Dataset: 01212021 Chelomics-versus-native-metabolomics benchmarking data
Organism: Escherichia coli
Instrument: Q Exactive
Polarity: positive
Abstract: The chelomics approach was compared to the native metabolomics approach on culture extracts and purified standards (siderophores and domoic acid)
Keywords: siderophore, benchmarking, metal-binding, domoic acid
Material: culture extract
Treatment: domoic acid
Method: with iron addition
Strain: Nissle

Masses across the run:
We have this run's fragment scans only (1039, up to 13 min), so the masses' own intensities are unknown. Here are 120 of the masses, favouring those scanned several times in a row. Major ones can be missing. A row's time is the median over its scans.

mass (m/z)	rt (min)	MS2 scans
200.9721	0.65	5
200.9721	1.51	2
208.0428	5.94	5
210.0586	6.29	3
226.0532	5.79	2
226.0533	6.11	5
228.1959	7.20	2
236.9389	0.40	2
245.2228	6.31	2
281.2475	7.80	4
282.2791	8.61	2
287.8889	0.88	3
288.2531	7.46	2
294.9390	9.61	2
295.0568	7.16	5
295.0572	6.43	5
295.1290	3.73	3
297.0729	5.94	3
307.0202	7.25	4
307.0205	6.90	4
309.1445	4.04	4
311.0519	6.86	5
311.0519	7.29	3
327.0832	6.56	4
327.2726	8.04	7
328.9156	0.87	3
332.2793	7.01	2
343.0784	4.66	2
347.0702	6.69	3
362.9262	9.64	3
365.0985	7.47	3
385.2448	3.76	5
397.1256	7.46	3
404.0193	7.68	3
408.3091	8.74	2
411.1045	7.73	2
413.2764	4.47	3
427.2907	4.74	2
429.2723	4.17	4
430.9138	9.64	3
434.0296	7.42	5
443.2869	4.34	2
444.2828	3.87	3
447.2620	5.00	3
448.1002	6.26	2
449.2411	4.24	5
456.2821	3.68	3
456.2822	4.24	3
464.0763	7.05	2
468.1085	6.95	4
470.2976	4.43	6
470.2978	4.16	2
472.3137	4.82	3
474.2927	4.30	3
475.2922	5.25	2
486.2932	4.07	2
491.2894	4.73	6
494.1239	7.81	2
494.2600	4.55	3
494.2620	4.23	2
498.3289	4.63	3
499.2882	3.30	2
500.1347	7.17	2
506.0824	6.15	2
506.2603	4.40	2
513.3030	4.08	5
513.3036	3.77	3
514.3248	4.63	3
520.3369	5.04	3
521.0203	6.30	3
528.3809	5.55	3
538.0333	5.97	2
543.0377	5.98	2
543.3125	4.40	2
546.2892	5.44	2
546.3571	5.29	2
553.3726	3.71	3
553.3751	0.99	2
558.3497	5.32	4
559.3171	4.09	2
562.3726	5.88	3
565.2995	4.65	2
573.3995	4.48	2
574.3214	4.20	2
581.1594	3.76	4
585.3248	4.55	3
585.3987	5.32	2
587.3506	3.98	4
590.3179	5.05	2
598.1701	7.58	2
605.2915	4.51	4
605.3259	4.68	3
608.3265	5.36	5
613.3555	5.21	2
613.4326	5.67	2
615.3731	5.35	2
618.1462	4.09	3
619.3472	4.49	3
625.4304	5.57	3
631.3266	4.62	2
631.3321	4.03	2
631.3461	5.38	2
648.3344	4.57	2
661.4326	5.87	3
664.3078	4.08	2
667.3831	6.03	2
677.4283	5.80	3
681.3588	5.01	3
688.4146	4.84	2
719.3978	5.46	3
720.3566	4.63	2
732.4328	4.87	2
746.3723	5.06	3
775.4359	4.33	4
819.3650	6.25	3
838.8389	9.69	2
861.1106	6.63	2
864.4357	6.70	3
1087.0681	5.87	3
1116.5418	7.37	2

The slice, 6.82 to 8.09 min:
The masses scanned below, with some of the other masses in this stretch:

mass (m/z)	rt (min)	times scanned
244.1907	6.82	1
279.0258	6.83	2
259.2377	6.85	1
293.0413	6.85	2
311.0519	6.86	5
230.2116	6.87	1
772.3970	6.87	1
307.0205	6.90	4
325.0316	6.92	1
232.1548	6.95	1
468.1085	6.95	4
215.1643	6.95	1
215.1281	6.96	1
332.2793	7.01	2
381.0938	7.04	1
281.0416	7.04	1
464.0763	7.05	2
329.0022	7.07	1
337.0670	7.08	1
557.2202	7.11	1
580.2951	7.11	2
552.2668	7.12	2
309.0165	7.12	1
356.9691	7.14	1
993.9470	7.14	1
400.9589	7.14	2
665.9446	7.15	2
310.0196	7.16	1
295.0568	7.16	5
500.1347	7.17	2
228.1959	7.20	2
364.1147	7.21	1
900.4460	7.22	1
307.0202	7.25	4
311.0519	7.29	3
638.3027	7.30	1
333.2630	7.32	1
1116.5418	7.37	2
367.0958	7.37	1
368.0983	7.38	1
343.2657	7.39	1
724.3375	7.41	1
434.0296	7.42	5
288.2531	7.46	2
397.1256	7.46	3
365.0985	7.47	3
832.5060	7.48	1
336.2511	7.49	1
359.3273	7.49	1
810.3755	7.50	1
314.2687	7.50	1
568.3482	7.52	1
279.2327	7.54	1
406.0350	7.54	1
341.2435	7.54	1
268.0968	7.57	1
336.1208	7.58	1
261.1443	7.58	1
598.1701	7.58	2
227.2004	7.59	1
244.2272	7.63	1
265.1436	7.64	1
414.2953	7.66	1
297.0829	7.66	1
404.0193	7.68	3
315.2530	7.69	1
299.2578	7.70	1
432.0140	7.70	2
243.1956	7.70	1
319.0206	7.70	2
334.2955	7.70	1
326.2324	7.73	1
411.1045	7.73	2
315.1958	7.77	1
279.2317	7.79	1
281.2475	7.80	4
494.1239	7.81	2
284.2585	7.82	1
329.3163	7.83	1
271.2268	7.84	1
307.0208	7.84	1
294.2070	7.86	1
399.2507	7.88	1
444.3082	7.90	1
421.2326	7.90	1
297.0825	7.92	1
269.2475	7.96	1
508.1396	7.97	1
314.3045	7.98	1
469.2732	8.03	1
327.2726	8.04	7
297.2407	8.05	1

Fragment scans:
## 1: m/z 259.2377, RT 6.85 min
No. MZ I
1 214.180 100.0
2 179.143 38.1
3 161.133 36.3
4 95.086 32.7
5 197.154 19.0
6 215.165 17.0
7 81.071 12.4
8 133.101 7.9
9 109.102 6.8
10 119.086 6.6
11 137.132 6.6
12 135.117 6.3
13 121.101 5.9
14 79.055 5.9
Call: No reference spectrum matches. Formula candidates: C14H31N2O2+ 0.10. Mass differences fit C2H7N to 214.180.

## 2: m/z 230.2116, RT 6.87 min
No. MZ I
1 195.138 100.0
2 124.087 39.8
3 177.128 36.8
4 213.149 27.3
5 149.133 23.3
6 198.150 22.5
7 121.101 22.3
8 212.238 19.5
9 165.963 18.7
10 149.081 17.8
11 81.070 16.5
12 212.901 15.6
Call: The ion is C13H28NO2+.

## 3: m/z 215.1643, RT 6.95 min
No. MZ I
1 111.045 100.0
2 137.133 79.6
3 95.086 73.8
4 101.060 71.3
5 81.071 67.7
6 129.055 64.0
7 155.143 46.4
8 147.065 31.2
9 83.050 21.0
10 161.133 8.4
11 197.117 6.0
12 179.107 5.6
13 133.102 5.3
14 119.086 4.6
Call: Likely formula C12H22O3 ([M+H]+, ion C12H23O3+). Confidence 0.78.
Peak assignments: 161.133 C12H17+ loss of 3 H2O | 155.143 C10H19O+ loss of C2H4O2 | 137.133 C10H17+ loss of C2H6O3 | 133.102 C10H13+ | 129.055 C6H9O3+ loss of C6H14 | 119.086 C9H11+ | 111.045 C6H7O2+ | 101.060 C5H9O2+ loss of C7H14O | 95.086 C7H11+ loss of C5H12O3 | 83.050 C5H7O+ loss of C7H16O2 | 81.071 C6H9+ loss of C6H14O3

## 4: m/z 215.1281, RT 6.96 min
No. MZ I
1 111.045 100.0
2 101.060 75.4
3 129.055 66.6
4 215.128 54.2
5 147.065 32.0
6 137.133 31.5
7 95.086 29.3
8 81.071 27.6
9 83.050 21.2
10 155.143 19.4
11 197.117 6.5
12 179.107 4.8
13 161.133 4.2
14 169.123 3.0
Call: The ion is C11H19O4+. Confidence 1.00.
Peak assignments: 215.128 C11H19O4+ (precursor) | 197.117 C11H17O3+ loss of H2O | 179.107 C11H15O2+ loss of 2 H2O | 147.065 C6H11O4+ loss of C5H8 | 137.133 C10H17+ loss of CH2O4 | 129.055 C6H9O3+ loss of C5H10O | 111.045 C6H7O2+ loss of C5H12O2 | 101.060 C5H9O2+ loss of C6H10O2 | 95.086 C7H11+ loss of C4H8O4 | 83.050 C5H7O+ loss of C6H12O3 | 81.071 C6H9+ loss of C5H10O4

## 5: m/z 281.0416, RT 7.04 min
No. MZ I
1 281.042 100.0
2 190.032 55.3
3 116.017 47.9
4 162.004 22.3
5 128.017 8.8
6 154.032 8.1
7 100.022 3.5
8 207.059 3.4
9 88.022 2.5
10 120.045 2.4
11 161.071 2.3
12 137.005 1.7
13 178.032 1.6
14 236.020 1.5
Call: Likely formula C12H12N2O2S2 ([M+H]+, ion C12H13N2O2S2+). Confidence 0.97.
Peak assignments: 281.042 C12H13N2O2S2+ (precursor) | 207.059 C10H11N2OS+ loss of C2H2OS | 190.032 C10H8NOS+ loss of C2H5NOS | 162.004 C5H8NOS2+ loss of C7H5NO | 161.071 C9H9N2O+ loss of C3H4OS2 | 154.032 C7H8NOS+ loss of C5H5NOS | 128.017 C5H6NOS+ loss of C7H7NOS | 120.045 C7H6NO+ loss of C5H7NOS2 | 116.017 C4H6NOS+ loss of C8H7NOS | 100.022 C4H6NS+ loss of C8H7NO2S | 88.022 C3H6NS+ loss of C9H7NO2S

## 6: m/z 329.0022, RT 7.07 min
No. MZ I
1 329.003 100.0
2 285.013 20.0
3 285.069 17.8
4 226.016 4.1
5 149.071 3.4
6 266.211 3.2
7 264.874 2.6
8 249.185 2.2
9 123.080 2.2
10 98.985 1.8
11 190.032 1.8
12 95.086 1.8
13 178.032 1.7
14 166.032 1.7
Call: The ion is C13H10N2NaO3S2+. Another ion of the same compound would help confirm this.

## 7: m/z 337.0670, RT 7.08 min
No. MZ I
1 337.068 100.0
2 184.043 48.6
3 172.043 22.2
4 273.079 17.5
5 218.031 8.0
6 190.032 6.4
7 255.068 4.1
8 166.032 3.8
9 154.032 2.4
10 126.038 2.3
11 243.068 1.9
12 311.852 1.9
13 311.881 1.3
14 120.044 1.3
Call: Tentatively O=C1CC(O)C2CSC(C3CSC(c4ccccc4O)=N3)N12 (C15H16N2O3S2, [M+H]+). Confidence 0.56.
Structure candidates for C15H16N2O3S2 [M+H]+, most likely first: O=C1CC(O)C2CSC(C3CSC(c4ccccc4O)=N3)N12: 0.56 | none of these: 0.44
Peak assignments: 337.068 C15H17N2O3S2+ (precursor) | 218.031 C8H12NO2S2+ loss of C7H5NO | 190.032 C10H8NOS+ loss of C5H9NO2S | 184.043 C8H10NO2S+ loss of C7H7NOS | 172.043 C7H10NO2S+ loss of C8H7NOS | 166.032 C8H8NOS+ loss of C7H9NO2S | 154.032 C7H8NOS+ loss of C8H9NO2S | 126.038 C6H8NS+

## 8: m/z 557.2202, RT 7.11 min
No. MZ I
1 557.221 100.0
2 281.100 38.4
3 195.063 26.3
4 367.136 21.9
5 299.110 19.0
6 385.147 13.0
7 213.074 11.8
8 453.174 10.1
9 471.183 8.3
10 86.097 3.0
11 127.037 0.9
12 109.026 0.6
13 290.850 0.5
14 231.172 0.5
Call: Likely CC(O)CC(=O)OC(C)CC(=O)OC(C)CC(=O)OC(C)CC(=O)OC(C)CC(=O)OC(C)CC(=O)O (C24H38O13, [M+Na]+). Confidence 0.79.
Structure candidates for C24H38O13 [M+Na]+, most likely first: CC(O)CC(=O)OC(C)CC(=O)OC(C)CC(=O)OC(C)CC(=O)OC(C)CC(=O)OC(C)CC(=O)O: 0.79 | none of these: 0.21
Peak assignments: 557.221 C24H38NaO13+ (precursor) | 471.183 C20H32NaO11+ loss of C4H6O2 | 453.174 C20H30NaO10+ loss of C4H8O3 | 385.147 C16H26NaO9+ loss of C8H12O4 | 367.136 C16H24NaO8+ loss of C8H14O5 | 299.110 C12H20NaO7+ | 281.100 C12H18NaO6+ | 213.074 C8H14NaO5+ | 195.063 C8H12NaO4+

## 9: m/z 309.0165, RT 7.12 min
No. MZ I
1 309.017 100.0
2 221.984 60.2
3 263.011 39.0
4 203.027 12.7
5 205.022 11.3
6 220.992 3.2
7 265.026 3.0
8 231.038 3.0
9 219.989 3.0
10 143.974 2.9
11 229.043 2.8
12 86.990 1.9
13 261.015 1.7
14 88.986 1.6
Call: Best ion formula, uncertain: C13H11N2O3S2+. The selected precursor is its M+2 isotope peak.

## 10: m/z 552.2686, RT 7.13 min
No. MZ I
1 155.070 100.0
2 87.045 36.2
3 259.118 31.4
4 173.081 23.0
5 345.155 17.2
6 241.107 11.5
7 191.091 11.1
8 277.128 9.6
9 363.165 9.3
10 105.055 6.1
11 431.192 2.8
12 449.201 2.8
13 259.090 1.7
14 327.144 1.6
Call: Elutes with scan 8, and the two masses fit one molecule, C24H38O13, as [M+Na]+ there and [M+NH4]+ here. Likely CC(O)CC(=O)OC(C)CC(=O)OC(C)CC(=O)OC(C)CC(=O)OC(C)CC(=O)OC(C)CC(=O)O (C24H38O13, [M+NH4]+). Confidence 0.76.
Structure candidates for C24H38O13 [M+NH4]+, most likely first: CC(O)CC(=O)OC(C)CC(=O)OC(C)CC(=O)OC(C)CC(=O)OC(C)CC(=O)OC(C)CC(=O)O: 0.76 | none of these: 0.24
Peak assignments: 363.165 C16H27O9+ loss of C8H15NO4 | 345.155 C16H25O8+ | 277.128 C12H21O7+ | 259.118 C12H19O6+ | 241.107 C12H17O5+ | 191.091 C8H15O5+ | 173.081 C8H13O4+ | 155.070 C8H11O3+ | 105.055 C4H9O3+ | 87.045 C4H7O2+

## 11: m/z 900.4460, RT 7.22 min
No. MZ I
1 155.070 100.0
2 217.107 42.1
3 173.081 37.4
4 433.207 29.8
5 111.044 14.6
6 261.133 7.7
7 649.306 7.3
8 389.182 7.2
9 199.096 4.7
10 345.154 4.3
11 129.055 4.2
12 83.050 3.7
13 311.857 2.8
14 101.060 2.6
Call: Likely formula C40H66O21 ([M+NH4]+, ion C40H70NO21+). Confidence 0.84.
Peak assignments: 649.306 C30H49O15+ | 433.207 C20H33O10+ | 389.182 C18H29O9+ | 345.154 C16H25O8+ | 261.133 C12H21O6+ | 217.107 C10H17O5+ | 199.096 C10H15O4+ | 173.081 C8H13O4+ | 155.070 C8H11O3+ | 129.055 C6H9O3+ | 111.044 C6H7O2+

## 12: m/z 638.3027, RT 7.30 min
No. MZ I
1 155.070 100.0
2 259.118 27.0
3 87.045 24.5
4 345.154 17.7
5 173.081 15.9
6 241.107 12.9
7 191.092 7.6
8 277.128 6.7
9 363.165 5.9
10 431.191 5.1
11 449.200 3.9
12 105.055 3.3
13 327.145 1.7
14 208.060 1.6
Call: Likely CC(O)CC(=O)OC(C)CC(=O)OC(C)CC(=O)OC(C)CC(=O)OC(C)CC(=O)OC(C)CC(=O)OC(C)CC(=O)O (C28H44O15, [M+NH4]+). Confidence 0.75. Class: Carboxylic acids and derivatives.
Structure candidates for C28H44O15 [M+NH4]+, most likely first: CC(O)CC(=O)OC(C)CC(=O)OC(C)CC(=O)OC(C)CC(=O)OC(C)CC(=O)OC(C)CC(=O)OC(C)CC(=O)O: 0.75 | none of these: 0.25
Peak assignments: 431.191 C20H31O10+ | 363.165 C16H27O9+ | 345.154 C16H25O8+ | 259.118 C12H19O6+ | 241.107 C12H17O5+ | 191.092 C8H15O5+ | 173.081 C8H13O4+ | 155.070 C8H11O3+ | 87.045 C4H7O2+

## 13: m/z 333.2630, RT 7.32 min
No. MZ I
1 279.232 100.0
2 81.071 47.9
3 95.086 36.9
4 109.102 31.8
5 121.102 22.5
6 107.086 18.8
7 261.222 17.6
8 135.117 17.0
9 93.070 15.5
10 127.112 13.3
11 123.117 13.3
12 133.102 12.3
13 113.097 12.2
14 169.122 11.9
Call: Likely formula C18H36O5 ([M+H]+, ion C18H37O5+). Confidence 0.99.
Structure candidates for C18H36O5 [M+H]+, most likely first: 9,11,12-trihydroxyoctadecanoic acid, CCCCCCC(O)C(O)CC(O)CCCCCCCC(=O)O: 0.09 | 10,11,12-trihydroxyoctadecanoic acid, CCCCCCC(O)C(O)C(O)CCCCCCCCC(=O)O: 0.06 | 9,10,12-trihydroxyoctadecanoic acid, CCCCCCC(O)CC(O)C(O)CCCCCCCC(=O)O: 0.05 | none of these: 0.80
Peak assignments: 279.232 C18H31O2+ loss of 3 H2O | 261.222 C18H29O+ | 169.122 C10H17O2+ | 135.117 C10H15+ | 133.102 C10H13+ | 127.112 C8H15O+ | 123.117 C9H15+ | 121.102 C9H13+ | 113.097 C7H13O+ | 109.102 C8H13+ | 107.086 C8H11+ | 95.086 C7H11+ | 93.070 C7H9+ | 81.071 C6H9+

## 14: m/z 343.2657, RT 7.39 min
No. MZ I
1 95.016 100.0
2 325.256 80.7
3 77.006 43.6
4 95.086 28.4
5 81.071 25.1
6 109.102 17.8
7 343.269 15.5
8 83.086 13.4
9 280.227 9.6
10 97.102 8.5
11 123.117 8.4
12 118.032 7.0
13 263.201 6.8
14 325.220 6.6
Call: Likely formula C20H38O2S ([M+H]+, ion C20H39O2S+). Confidence 0.74.
Structure candidates for C20H38O2S [M+H]+, most likely first: CCCCCC=CCC=CCCCCCCCCS(=O)CCO (in silico): 0.18 | none of these: 0.82
Peak assignments: 343.269 C20H39O2S+ (precursor) | 325.256 C20H37OS+ loss of H2O | 123.117 C9H15+ | 109.102 C8H13+ | 97.102 C7H13+ | 95.086 C7H11+ | 95.016 C2H7O2S+ | 83.086 C6H11+ | 81.071 C6H9+ | 77.006 C2H5OS+

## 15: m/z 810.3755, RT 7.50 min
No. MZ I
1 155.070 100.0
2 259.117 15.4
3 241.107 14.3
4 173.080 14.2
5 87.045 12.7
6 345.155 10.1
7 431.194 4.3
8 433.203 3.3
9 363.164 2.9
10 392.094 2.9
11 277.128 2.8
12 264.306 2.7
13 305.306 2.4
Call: Likely CC(O)CC(=O)OC(C)CC(=O)OC(C)CC(=O)OC(C)CC(=O)OC(C)CC(=O)OC(C)CC(=O)OC(C)CC(=O)OC(C)CC(=O)OC(C)CC(=O)O (C36H56O19, [M+NH4]+). Confidence 0.75.
Structure candidates for C36H56O19 [M+NH4]+, most likely first: CC(O)CC(=O)OC(C)CC(=O)OC(C)CC(=O)OC(C)CC(=O)OC(C)CC(=O)OC(C)CC(=O)OC(C)CC(=O)OC(C)CC(=O)OC(C)CC(=O)O: 0.75 | none of these: 0.25
Peak assignments: 431.194 C20H31O10+ | 345.155 C16H25O8+ | 241.107 C12H17O5+ | 173.080 C8H13O4+ | 155.070 C8H11O3+ | 87.045 C4H7O2+

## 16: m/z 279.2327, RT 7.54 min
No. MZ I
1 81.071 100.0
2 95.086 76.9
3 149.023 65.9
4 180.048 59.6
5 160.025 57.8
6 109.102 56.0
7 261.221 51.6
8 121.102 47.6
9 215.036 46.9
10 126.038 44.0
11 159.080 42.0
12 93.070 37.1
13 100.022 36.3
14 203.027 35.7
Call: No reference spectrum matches. Formula: undetermined. Low-mass fragments fit 121.102 C9H13+, 109.102 C8H13+, 95.086 C7H11+, 93.070 C7H9+, 81.071 C6H9+.

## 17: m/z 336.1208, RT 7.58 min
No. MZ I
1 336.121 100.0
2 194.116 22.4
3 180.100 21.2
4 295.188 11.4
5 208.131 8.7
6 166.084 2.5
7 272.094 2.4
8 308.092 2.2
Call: Best ion formula, uncertain: C18H19NNaO4+.

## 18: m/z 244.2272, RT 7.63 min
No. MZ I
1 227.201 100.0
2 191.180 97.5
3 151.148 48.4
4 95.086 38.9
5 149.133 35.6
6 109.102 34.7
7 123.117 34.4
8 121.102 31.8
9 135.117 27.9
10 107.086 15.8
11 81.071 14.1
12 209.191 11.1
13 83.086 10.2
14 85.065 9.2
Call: The ion is C14H30NO2+. Confidence 1.00.
Peak assignments: 227.201 C14H27O2+ loss of NH3 | 209.191 C14H25O+ loss of H2O + NH3 | 191.180 C14H23+ loss of 2 H2O + NH3 | 151.148 C11H19+ | 149.133 C11H17+ | 123.117 C9H15+ | 121.102 C9H13+ | 109.102 C8H13+ | 107.086 C8H11+ | 95.086 C7H11+ | 85.065 C5H9O+ loss of C9H21NO | 83.086 C6H11+ loss of C8H19NO2 | 81.071 C6H9+

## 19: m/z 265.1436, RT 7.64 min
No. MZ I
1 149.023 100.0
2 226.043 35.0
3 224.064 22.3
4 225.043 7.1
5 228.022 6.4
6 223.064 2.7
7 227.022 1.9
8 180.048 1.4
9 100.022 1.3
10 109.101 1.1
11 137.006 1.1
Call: Likely formula C15H20O4 ([M+H]+, ion C15H21O4+). Confidence 0.97. Class: Benzene and substituted derivatives.
Peak assignments: 149.023 C8H5O3+ loss of C7H16O

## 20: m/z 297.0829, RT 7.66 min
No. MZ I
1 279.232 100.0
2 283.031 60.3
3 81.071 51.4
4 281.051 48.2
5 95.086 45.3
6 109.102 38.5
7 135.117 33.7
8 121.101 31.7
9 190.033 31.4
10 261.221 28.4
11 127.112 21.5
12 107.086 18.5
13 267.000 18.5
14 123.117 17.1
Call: Reads as metal adduct ion. This scan alone may not settle the call. Confidence 0.78.

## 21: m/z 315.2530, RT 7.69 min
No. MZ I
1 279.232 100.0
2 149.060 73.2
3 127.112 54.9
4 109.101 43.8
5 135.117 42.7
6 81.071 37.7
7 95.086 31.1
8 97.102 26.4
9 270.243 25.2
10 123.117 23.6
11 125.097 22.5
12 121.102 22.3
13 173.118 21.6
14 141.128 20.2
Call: A weak lead: FA 18:1;O2, C18H34O4, [M+H]+. Confidence 0.67.
Peak assignments: 279.232 C18H31O2+ loss of 2 H2O | 173.118 C9H17O3+ loss of C9H18O | 141.128 C9H17O+ loss of C9H18O3 | 135.117 C10H15+ | 127.112 C8H15O+ loss of C10H20O3 | 125.097 C8H13O+ loss of C10H22O3 | 123.117 C9H15+ loss of C9H20O4 | 121.102 C9H13+ | 109.101 C8H13+ | 97.102 C7H13+ | 95.086 C7H11+ | 81.071 C6H9+

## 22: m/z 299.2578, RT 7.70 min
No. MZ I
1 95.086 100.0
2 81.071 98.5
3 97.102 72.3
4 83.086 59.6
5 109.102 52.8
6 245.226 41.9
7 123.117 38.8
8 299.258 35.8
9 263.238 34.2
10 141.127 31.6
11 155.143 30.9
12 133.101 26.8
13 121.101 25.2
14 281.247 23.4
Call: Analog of FA 18:2; mass difference +18.0106, +H2O. (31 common, 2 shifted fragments) That gives C18H35O3+. Likely change: water added: a hydrated form, or a less dehydrated ion of the same compound. The formula is firmer than the structure.
Peak assignments: 299.258 C18H35O3+ (precursor) | 281.247 C18H33O2+ loss of H2O | 263.238 C18H31O+ loss of 2 H2O | 245.226 C18H29+ loss of 3 H2O | 155.143 C10H19O+ loss of C8H16O2 | 141.127 C9H17O+ loss of C9H18O2 | 133.101 C10H13+ | 123.117 C9H15+ loss of C9H20O3 | 121.101 C9H13+ | 109.102 C8H13+ loss of C10H22O3 | 97.102 C7H13+ | 95.086 C7H11+ | 83.086 C6H11+ | 81.071 C6H9+

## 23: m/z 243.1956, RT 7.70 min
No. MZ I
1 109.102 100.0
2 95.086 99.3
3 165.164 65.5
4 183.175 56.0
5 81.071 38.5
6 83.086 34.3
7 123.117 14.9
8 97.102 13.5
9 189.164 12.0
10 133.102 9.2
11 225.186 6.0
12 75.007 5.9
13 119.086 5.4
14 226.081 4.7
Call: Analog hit: FA 12:1;O | [M+H]+ | delta +28.0313 | +C2H4. (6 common, 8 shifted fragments) That gives C14H26O3 ([M+H]+). Reads as C2H4 more (chain two carbons longer, or two methyls). The link is tentative.
Peak assignments: 225.186 C14H25O2+ loss of H2O | 189.164 C14H21+ loss of 3 H2O | 183.175 C12H23O+ loss of C2H4O2 | 165.164 C12H21+ loss of C2H6O3 | 133.102 C10H13+ | 123.117 C9H15+ loss of C5H12O3 | 119.086 C9H11+ | 109.102 C8H13+ loss of C6H14O3 | 97.102 C7H13+ loss of C7H14O3 | 95.086 C7H11+ loss of C7H16O3 | 83.086 C6H11+ loss of C8H16O3 | 81.071 C6H9+ loss of C8H18O3

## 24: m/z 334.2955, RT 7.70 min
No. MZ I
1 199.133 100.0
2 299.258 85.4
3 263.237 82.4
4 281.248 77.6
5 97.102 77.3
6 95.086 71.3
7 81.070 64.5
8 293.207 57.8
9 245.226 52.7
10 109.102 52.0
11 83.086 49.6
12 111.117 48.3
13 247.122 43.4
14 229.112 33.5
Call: Likely formula C18H36O4 ([M+NH4]+, ion C18H40NO4+). Confidence 0.97.
Structure candidates for C18H36O4 [M+NH4]+, most likely first: 9,10-Dihydroxystearic acid, CCCCCCCCC(O)C(O)CCCCCCCC(=O)O: 0.08 | 9,18-dihydroxyoctadecanoic acid, O=C(O)CCCCCCCC(O)CCCCCCCCCO: 0.07 | 10,18-dihydroxyoctadecanoic acid, O=C(O)CCCCCCCCC(O)CCCCCCCCO: 0.06 | none of these: 0.79
Peak assignments: 299.258 C18H35O3+ loss of H2O + NH3 | 281.248 C18H33O2+ loss of 2 H2O + NH3 | 263.237 C18H31O+ | 245.226 C18H29+ | 111.117 C8H15+ | 109.102 C8H13+ | 97.102 C7H13+ | 95.086 C7H11+ | 83.086 C6H11+ | 81.070 C6H9+

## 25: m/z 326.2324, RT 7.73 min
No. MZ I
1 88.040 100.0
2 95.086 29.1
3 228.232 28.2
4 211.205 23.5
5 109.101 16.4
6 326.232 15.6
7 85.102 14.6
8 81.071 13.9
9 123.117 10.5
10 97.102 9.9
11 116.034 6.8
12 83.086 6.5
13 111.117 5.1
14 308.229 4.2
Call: The ion is C18H32NO4+. Confidence 1.00.
Peak assignments: 326.232 C18H32NO4+ (precursor) | 228.232 C14H30NO+ loss of C4H2O3 | 211.205 C14H27O+ loss of C4H5NO3 | 123.117 C9H15+ | 116.034 C4H6NO3+ | 111.117 C8H15+ | 109.101 C8H13+ | 97.102 C7H13+ | 95.086 C7H11+ | 88.040 C3H6NO2+ | 85.102 C6H13+ | 83.086 C6H11+ | 81.071 C6H9+

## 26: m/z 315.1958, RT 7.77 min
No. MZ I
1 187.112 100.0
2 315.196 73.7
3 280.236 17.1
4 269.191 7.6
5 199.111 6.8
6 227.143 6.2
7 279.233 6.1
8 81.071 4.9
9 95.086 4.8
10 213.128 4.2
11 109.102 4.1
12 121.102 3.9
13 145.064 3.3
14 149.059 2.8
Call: [M+H]+ of C20H26O3. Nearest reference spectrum 1,4a-dimethyl-9-oxo-7-propan-2-yl-3,4,10,10a-tetrahydro-2H-phenanthrene-1-carboxylic acid, c1(C(C)C)ccc2c(c1)C(=O)CC1C(C)(C(=O)O)CCCC21C; the fit is partial, so an isomer is as likely.
Peak assignments: 315.196 C20H27O3+ (precursor) | 269.191 C19H25O+ loss of CH2O2 | 227.143 C16H19O+ loss of C4H8O2 | 213.128 C15H17O+ loss of C5H10O2 | 187.112 C13H15O+ loss of C7H12O2 | 145.064 C10H9O+ loss of C10H18O2

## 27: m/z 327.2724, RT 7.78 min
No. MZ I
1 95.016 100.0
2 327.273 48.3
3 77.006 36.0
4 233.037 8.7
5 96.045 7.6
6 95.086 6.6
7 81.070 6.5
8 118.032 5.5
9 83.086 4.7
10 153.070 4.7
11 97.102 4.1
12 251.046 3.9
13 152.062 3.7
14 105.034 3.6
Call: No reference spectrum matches. Formula: undetermined. Low-mass fragments fit 96.045 C5H6NO+, 95.086 C7H11+, 81.070 C6H9+.

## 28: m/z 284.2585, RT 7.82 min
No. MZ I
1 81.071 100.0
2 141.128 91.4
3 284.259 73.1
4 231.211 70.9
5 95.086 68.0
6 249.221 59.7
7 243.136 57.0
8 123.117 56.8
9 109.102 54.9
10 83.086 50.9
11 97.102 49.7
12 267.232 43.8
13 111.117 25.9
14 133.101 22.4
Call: The ion is C17H34NO2+. Confidence 1.00.
Peak assignments: 284.259 C17H34NO2+ (precursor) | 267.232 C17H31O2+ loss of NH3 | 249.221 C17H29O+ loss of H2O + NH3 | 231.211 C17H27+ loss of 2 H2O + NH3 | 141.128 C9H17O+ loss of C8H17NO | 133.101 C10H13+ | 123.117 C9H15+ loss of C8H19NO2 | 111.117 C8H15+ loss of C9H19NO2 | 109.102 C8H13+ loss of C9H21NO2 | 97.102 C7H13+ loss of C10H21NO2 | 95.086 C7H11+ loss of C10H23NO2 | 83.086 C6H11+ | 81.071 C6H9+

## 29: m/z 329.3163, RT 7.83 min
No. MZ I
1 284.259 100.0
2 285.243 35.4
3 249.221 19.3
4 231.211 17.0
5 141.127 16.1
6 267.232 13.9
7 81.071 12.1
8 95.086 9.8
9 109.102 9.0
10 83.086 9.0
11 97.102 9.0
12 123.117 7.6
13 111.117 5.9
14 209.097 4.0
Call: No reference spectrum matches. Formula: undetermined. Mass differences fit C2H7N to 284.259. Low-mass fragments fit 123.117 C9H15+, 111.117 C8H15+, 109.102 C8H13+, 97.102 C7H13+, 95.086 C7H11+, 83.086 C6H11+, 81.071 C6H9+.

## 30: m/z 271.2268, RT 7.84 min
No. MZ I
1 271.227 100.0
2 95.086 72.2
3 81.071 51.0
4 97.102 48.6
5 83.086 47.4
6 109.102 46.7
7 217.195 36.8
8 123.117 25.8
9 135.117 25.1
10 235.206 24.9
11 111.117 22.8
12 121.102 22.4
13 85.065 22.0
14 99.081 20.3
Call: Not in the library, but it fragments like 12-Hydroxy lauric acid (O=C(O)CCCCCCCCCCCO) offset by +54.0470 = +C4H6. 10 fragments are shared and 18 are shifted. So [M+H]+ of C16H30O3. The formula is firmer than the structure.
Peak assignments: 271.227 C16H31O3+ (precursor) | 235.206 C16H27O+ loss of 2 H2O | 217.195 C16H25+ loss of 3 H2O | 135.117 C10H15+ | 123.117 C9H15+ loss of C7H16O3 | 121.102 C9H13+ | 111.117 C8H15+ loss of C8H16O3 | 109.102 C8H13+ loss of C8H18O3 | 99.081 C6H11O+ loss of C10H20O2 | 97.102 C7H13+ loss of C9H18O3 | 95.086 C7H11+ loss of C9H20O3 | 85.065 C5H9O+ loss of C11H22O2 | 83.086 C6H11+ loss of C10H20O3 | 81.071 C6H9+ loss of C10H22O3

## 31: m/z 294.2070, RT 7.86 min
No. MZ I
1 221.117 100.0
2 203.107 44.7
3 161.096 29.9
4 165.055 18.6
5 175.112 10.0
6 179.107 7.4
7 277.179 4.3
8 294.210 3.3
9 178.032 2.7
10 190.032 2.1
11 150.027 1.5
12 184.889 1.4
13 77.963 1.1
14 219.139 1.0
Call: The ion is C17H28NO3+. Confidence 1.00. Class: Benzene and substituted derivatives.
Peak assignments: 294.210 C17H28NO3+ (precursor) | 221.117 C13H17O3+ loss of C4H11N | 179.107 C11H15O2+ loss of C6H13NO | 175.112 C12H15O+ loss of C5H13NO2 | 165.055 C9H9O3+ loss of C8H19N | 161.096 C11H13O+ loss of C6H15NO2

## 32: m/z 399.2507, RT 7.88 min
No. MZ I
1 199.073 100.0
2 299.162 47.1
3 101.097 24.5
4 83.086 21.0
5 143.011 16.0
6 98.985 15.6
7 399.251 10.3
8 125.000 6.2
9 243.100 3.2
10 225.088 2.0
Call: [M+H]+ of Tri(butoxyethyl)phosphate (C18H39O7P); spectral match. CCCCOCCOP(=O)(OCCOCCCC)OCCOCCCC.
Peak assignments: 399.251 C18H40O7P+ (precursor) | 299.162 C12H28O6P+ from *OP(=O)(OCCOCCCC)OCCOCCCC | 243.100 C8H20O6P+ loss of C10H20O | 225.088 C8H18O5P+ loss of C10H22O2 | 199.073 C6H16O5P+ | 143.011 C2H8O5P+ | 125.000 C2H6O4P+ | 101.097 C6H13O+ from *CCOCCCC | 98.985 H4O4P+ | 83.086 C6H11+

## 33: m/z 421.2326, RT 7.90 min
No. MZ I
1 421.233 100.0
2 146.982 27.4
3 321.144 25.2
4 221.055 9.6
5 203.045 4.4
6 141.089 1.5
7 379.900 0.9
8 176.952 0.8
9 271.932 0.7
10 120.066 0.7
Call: Comes out with scan 32, and the two masses fit one molecule, C18H39O7P, as [M+H]+ there and [M+Na]+ here. So this ion is probably C18H39NaO7P+.
Structure candidates for C18H39O7P [M+Na]+, most likely first: Tri(butoxyethyl)phosphate, CCCCOCCOP(=O)(OCCOCCCC)OCCOCCCC: 0.17 | none of these: 0.83
Peak assignments: 421.233 C18H39NaO7P+ (precursor) | 321.144 C12H27NaO6P+ loss of C6H12O | 221.055 C6H15NaO5P+ | 203.045 C6H13NaO4P+ | 146.982 C2H5NaO4P+ | 141.089 C6H14NaO2+

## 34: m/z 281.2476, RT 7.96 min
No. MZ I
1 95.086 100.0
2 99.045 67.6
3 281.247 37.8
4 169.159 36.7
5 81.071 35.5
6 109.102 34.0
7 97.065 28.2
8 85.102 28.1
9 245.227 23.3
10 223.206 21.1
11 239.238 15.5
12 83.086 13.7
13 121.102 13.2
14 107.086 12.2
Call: The ion is C18H33O2+. Confidence 1.00.
Peak assignments: 281.247 C18H33O2+ (precursor) | 245.227 C18H29+ loss of 2 H2O | 239.238 C16H31O+ loss of C2H2O | 223.206 C15H27O+ loss of C3H6O | 169.159 C11H21O+ loss of C7H12O | 121.102 C9H13+ loss of C9H20O2 | 109.102 C8H13+ loss of C10H20O2 | 107.086 C8H11+ loss of C10H22O2 | 99.045 C5H7O2+ loss of C13H26 | 97.065 C6H9O+ loss of C12H24O | 95.086 C7H11+ loss of C11H22O2 | 85.102 C6H13+ loss of C12H20O2 | 83.086 C6H11+ loss of C12H22O2 | 81.071 C6H9+

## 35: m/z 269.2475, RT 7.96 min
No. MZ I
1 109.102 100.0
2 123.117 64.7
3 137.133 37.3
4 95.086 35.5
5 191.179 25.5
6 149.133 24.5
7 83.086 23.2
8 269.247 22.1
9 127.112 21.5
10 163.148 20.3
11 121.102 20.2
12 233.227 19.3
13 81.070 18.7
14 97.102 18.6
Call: Likely formula C17H32O2 ([M+H]+, ion C17H33O2+). Confidence 0.83.
Peak assignments: 269.247 C17H33O2+ (precursor) | 233.227 C17H29+ loss of 2 H2O | 191.179 C14H23+ | 137.133 C10H17+ loss of C7H16O2 | 127.112 C8H15O+ loss of C9H18O | 123.117 C9H15+ loss of C8H18O2 | 121.102 C9H13+ | 109.102 C8H13+ loss of C9H20O2 | 97.102 C7H13+ loss of C10H20O2 | 95.086 C7H11+ loss of C10H22O2 | 83.086 C6H11+ loss of C11H22O2 | 81.070 C6H9+ loss of C11H24O2

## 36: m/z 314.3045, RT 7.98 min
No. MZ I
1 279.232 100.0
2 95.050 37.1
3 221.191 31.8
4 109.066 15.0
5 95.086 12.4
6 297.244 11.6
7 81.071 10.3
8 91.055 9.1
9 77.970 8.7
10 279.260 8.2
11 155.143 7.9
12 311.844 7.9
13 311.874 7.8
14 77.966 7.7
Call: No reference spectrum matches. Formula: undetermined. Low-mass fragments fit 109.066 C7H9O+, 95.086 C7H11+, 95.050 C6H7O+, 91.055 C7H7+, 81.071 C6H9+.

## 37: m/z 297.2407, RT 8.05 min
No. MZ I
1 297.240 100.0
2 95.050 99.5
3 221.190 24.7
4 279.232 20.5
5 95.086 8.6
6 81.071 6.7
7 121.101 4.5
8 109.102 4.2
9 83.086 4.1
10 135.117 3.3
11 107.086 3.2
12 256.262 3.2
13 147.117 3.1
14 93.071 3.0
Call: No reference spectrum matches. Formula: undetermined. Low-mass fragments fit 95.086 C7H11+, 95.050 C6H7O+, 81.071 C6H9+.

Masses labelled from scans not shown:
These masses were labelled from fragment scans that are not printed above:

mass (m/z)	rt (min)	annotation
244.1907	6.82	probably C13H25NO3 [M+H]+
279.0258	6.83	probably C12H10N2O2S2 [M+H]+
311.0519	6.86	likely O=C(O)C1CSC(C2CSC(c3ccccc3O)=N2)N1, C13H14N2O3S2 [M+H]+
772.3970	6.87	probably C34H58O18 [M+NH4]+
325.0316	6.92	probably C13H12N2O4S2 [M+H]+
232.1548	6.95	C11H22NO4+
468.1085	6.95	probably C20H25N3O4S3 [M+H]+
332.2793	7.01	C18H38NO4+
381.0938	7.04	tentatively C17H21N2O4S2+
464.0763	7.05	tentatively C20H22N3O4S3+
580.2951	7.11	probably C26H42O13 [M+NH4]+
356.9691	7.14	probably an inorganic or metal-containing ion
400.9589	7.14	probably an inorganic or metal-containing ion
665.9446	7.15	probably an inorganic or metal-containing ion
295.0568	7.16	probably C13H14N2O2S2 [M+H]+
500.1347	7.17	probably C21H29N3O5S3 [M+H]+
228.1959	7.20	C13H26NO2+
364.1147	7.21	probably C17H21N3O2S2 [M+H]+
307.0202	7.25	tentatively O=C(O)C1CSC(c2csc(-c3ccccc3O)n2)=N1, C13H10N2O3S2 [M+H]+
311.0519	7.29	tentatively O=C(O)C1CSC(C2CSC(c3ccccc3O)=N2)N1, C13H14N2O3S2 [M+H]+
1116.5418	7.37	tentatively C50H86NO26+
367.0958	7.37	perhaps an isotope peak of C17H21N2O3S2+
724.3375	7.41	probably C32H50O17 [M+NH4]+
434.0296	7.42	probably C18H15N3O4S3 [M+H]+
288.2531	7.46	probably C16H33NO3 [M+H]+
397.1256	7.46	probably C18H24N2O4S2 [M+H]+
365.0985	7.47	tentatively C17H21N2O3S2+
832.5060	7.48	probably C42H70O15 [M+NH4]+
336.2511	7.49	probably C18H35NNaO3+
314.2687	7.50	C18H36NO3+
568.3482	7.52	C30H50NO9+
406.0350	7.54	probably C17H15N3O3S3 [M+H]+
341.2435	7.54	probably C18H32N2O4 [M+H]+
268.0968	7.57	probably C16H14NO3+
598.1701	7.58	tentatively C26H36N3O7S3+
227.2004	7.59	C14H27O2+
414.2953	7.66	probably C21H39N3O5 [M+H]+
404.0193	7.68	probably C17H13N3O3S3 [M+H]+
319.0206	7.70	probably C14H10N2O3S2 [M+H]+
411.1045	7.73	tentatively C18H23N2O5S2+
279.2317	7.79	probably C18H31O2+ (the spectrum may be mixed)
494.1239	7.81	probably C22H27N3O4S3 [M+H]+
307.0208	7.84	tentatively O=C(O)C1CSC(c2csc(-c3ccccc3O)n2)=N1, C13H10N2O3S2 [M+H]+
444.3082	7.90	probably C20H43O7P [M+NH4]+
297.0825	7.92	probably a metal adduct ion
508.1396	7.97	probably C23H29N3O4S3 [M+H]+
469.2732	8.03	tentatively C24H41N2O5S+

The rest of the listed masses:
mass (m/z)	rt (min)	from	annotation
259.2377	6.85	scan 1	unlabelled
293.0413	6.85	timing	probably [M+H-H2O]+ of the molecule that gives 311.0519 (likely O=C(O)C1CSC(C2CSC(c3ccccc3O)=N2)N1)
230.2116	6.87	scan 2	probably C13H28NO2+
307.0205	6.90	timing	probably [M+H-H2O]+ of the molecule that gives 325.0316 (C13H12N2O4S2)
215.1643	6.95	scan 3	probably C12H22O3 [M+H]+
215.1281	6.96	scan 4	C11H19O4+
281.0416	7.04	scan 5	probably C12H12N2O2S2 [M+H]+
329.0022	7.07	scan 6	probably C13H10N2NaO3S2+
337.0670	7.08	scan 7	tentatively O=C1CC(O)C2CSC(C3CSC(c4ccccc4O)=N3)N12, C15H16N2O3S2 [M+H]+
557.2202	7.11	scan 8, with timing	probably [M+Na]+ of the molecule that gives 552.2668 (C24H38O13), usually a lab contaminant
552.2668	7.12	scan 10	likely CC(O)CC(=O)OC(C)CC(=O)OC(C)CC(=O)OC(C)CC(=O)OC(C)CC(=O)OC(C)CC(=O)O, C24H38O13 [M+NH4]+, usually a lab contaminant
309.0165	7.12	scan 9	perhaps an isotope peak of C13H11N2O3S2+
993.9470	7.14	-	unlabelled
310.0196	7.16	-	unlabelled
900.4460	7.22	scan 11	probably C40H66O21 [M+NH4]+
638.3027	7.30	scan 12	likely CC(O)CC(=O)OC(C)CC(=O)OC(C)CC(=O)OC(C)CC(=O)OC(C)CC(=O)OC(C)CC(=O)OC(C)CC(=O)O, C28H44O15 [M+NH4]+, usually a lab contaminant
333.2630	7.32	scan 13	probably C18H36O5 [M+H]+
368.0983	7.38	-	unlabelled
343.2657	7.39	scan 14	probably C20H38O2S [M+H]+
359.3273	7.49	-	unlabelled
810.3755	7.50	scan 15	likely CC(O)CC(=O)OC(C)CC(=O)OC(C)CC(=O)OC(C)CC(=O)OC(C)CC(=O)OC(C)CC(=O)OC(C)CC(=O)OC(C)CC(=O)OC(C)CC(=O)O, C36H56O19 [M+NH4]+, usually a lab contaminant
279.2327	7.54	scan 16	unlabelled
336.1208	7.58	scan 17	tentatively C18H19NNaO4+
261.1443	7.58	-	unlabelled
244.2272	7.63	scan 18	C14H30NO2+
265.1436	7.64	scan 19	probably C15H20O4 [M+H]+
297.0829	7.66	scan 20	probably a metal adduct ion
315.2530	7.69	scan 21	tentatively FA 18:1;O2, C18H34O4 [M+H]+
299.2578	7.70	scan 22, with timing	probably [M+H-H2O]+ of the molecule that gives 334.2955 (C18H36O4)
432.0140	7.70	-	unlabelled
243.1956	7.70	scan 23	probably C14H26O3 [M+H]+
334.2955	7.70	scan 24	probably C18H36O4 [M+NH4]+
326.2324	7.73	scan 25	C18H32NO4+
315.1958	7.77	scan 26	tentatively 1,4a-dimethyl-9-oxo-7-propan-2-yl-3,4,10,10a-tetrahydro-2H-phenanthrene-1-carboxylic acid or an isomer, C20H26O3 [M+H]+
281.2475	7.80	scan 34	C18H33O2+
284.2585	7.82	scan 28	C17H34NO2+
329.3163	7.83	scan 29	unlabelled
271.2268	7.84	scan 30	probably C16H30O3 [M+H]+
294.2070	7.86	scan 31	C17H28NO3+
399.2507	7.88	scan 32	putatively Tri(butoxyethyl)phosphate, C18H39O7P [M+H]+, usually a lab contaminant
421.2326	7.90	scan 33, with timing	probably [M+Na]+ of the molecule that gives 399.2507 (putatively Tri(butoxyethyl)phosphate), usually a lab contaminant
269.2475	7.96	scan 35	probably C17H32O2 [M+H]+
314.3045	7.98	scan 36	unlabelled
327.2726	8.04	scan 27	unlabelled
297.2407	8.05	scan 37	unlabelled

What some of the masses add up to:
- At 6.86 min, 2 masses probably come from one molecule, likely O=C(O)C1CSC(C2CSC(c3ccccc3O)=N2)N1 (C13H14N2O3S2): 311.0519 [M+H]+ and 293.0413 [M+H-H2O]+.
- At 6.92 min, 2 masses probably come from one molecule, C13H12N2O4S2: 325.0316 [M+H]+ and 307.0205 [M+H-H2O]+.
- At 7.12 min, 2 masses probably come from one molecule, likely CC(O)CC(=O)OC(C)CC(=O)OC(C)CC(=O)OC(C)CC(=O)OC(C)CC(=O)OC(C)CC(=O)O (C24H38O13), usually a lab contaminant: 552.2668 [M+NH4]+ and 557.2202 [M+Na]+.
- At 7.70 min, 2 masses probably come from one molecule, C18H36O4: 334.2955 [M+NH4]+ and 299.2578 [M+H-H2O]+.
- At 7.88 min, 2 masses probably come from one molecule, putatively Tri(butoxyethyl)phosphate (C18H39O7P), usually a lab contaminant: 399.2507 [M+H]+ and 421.2326 [M+Na]+.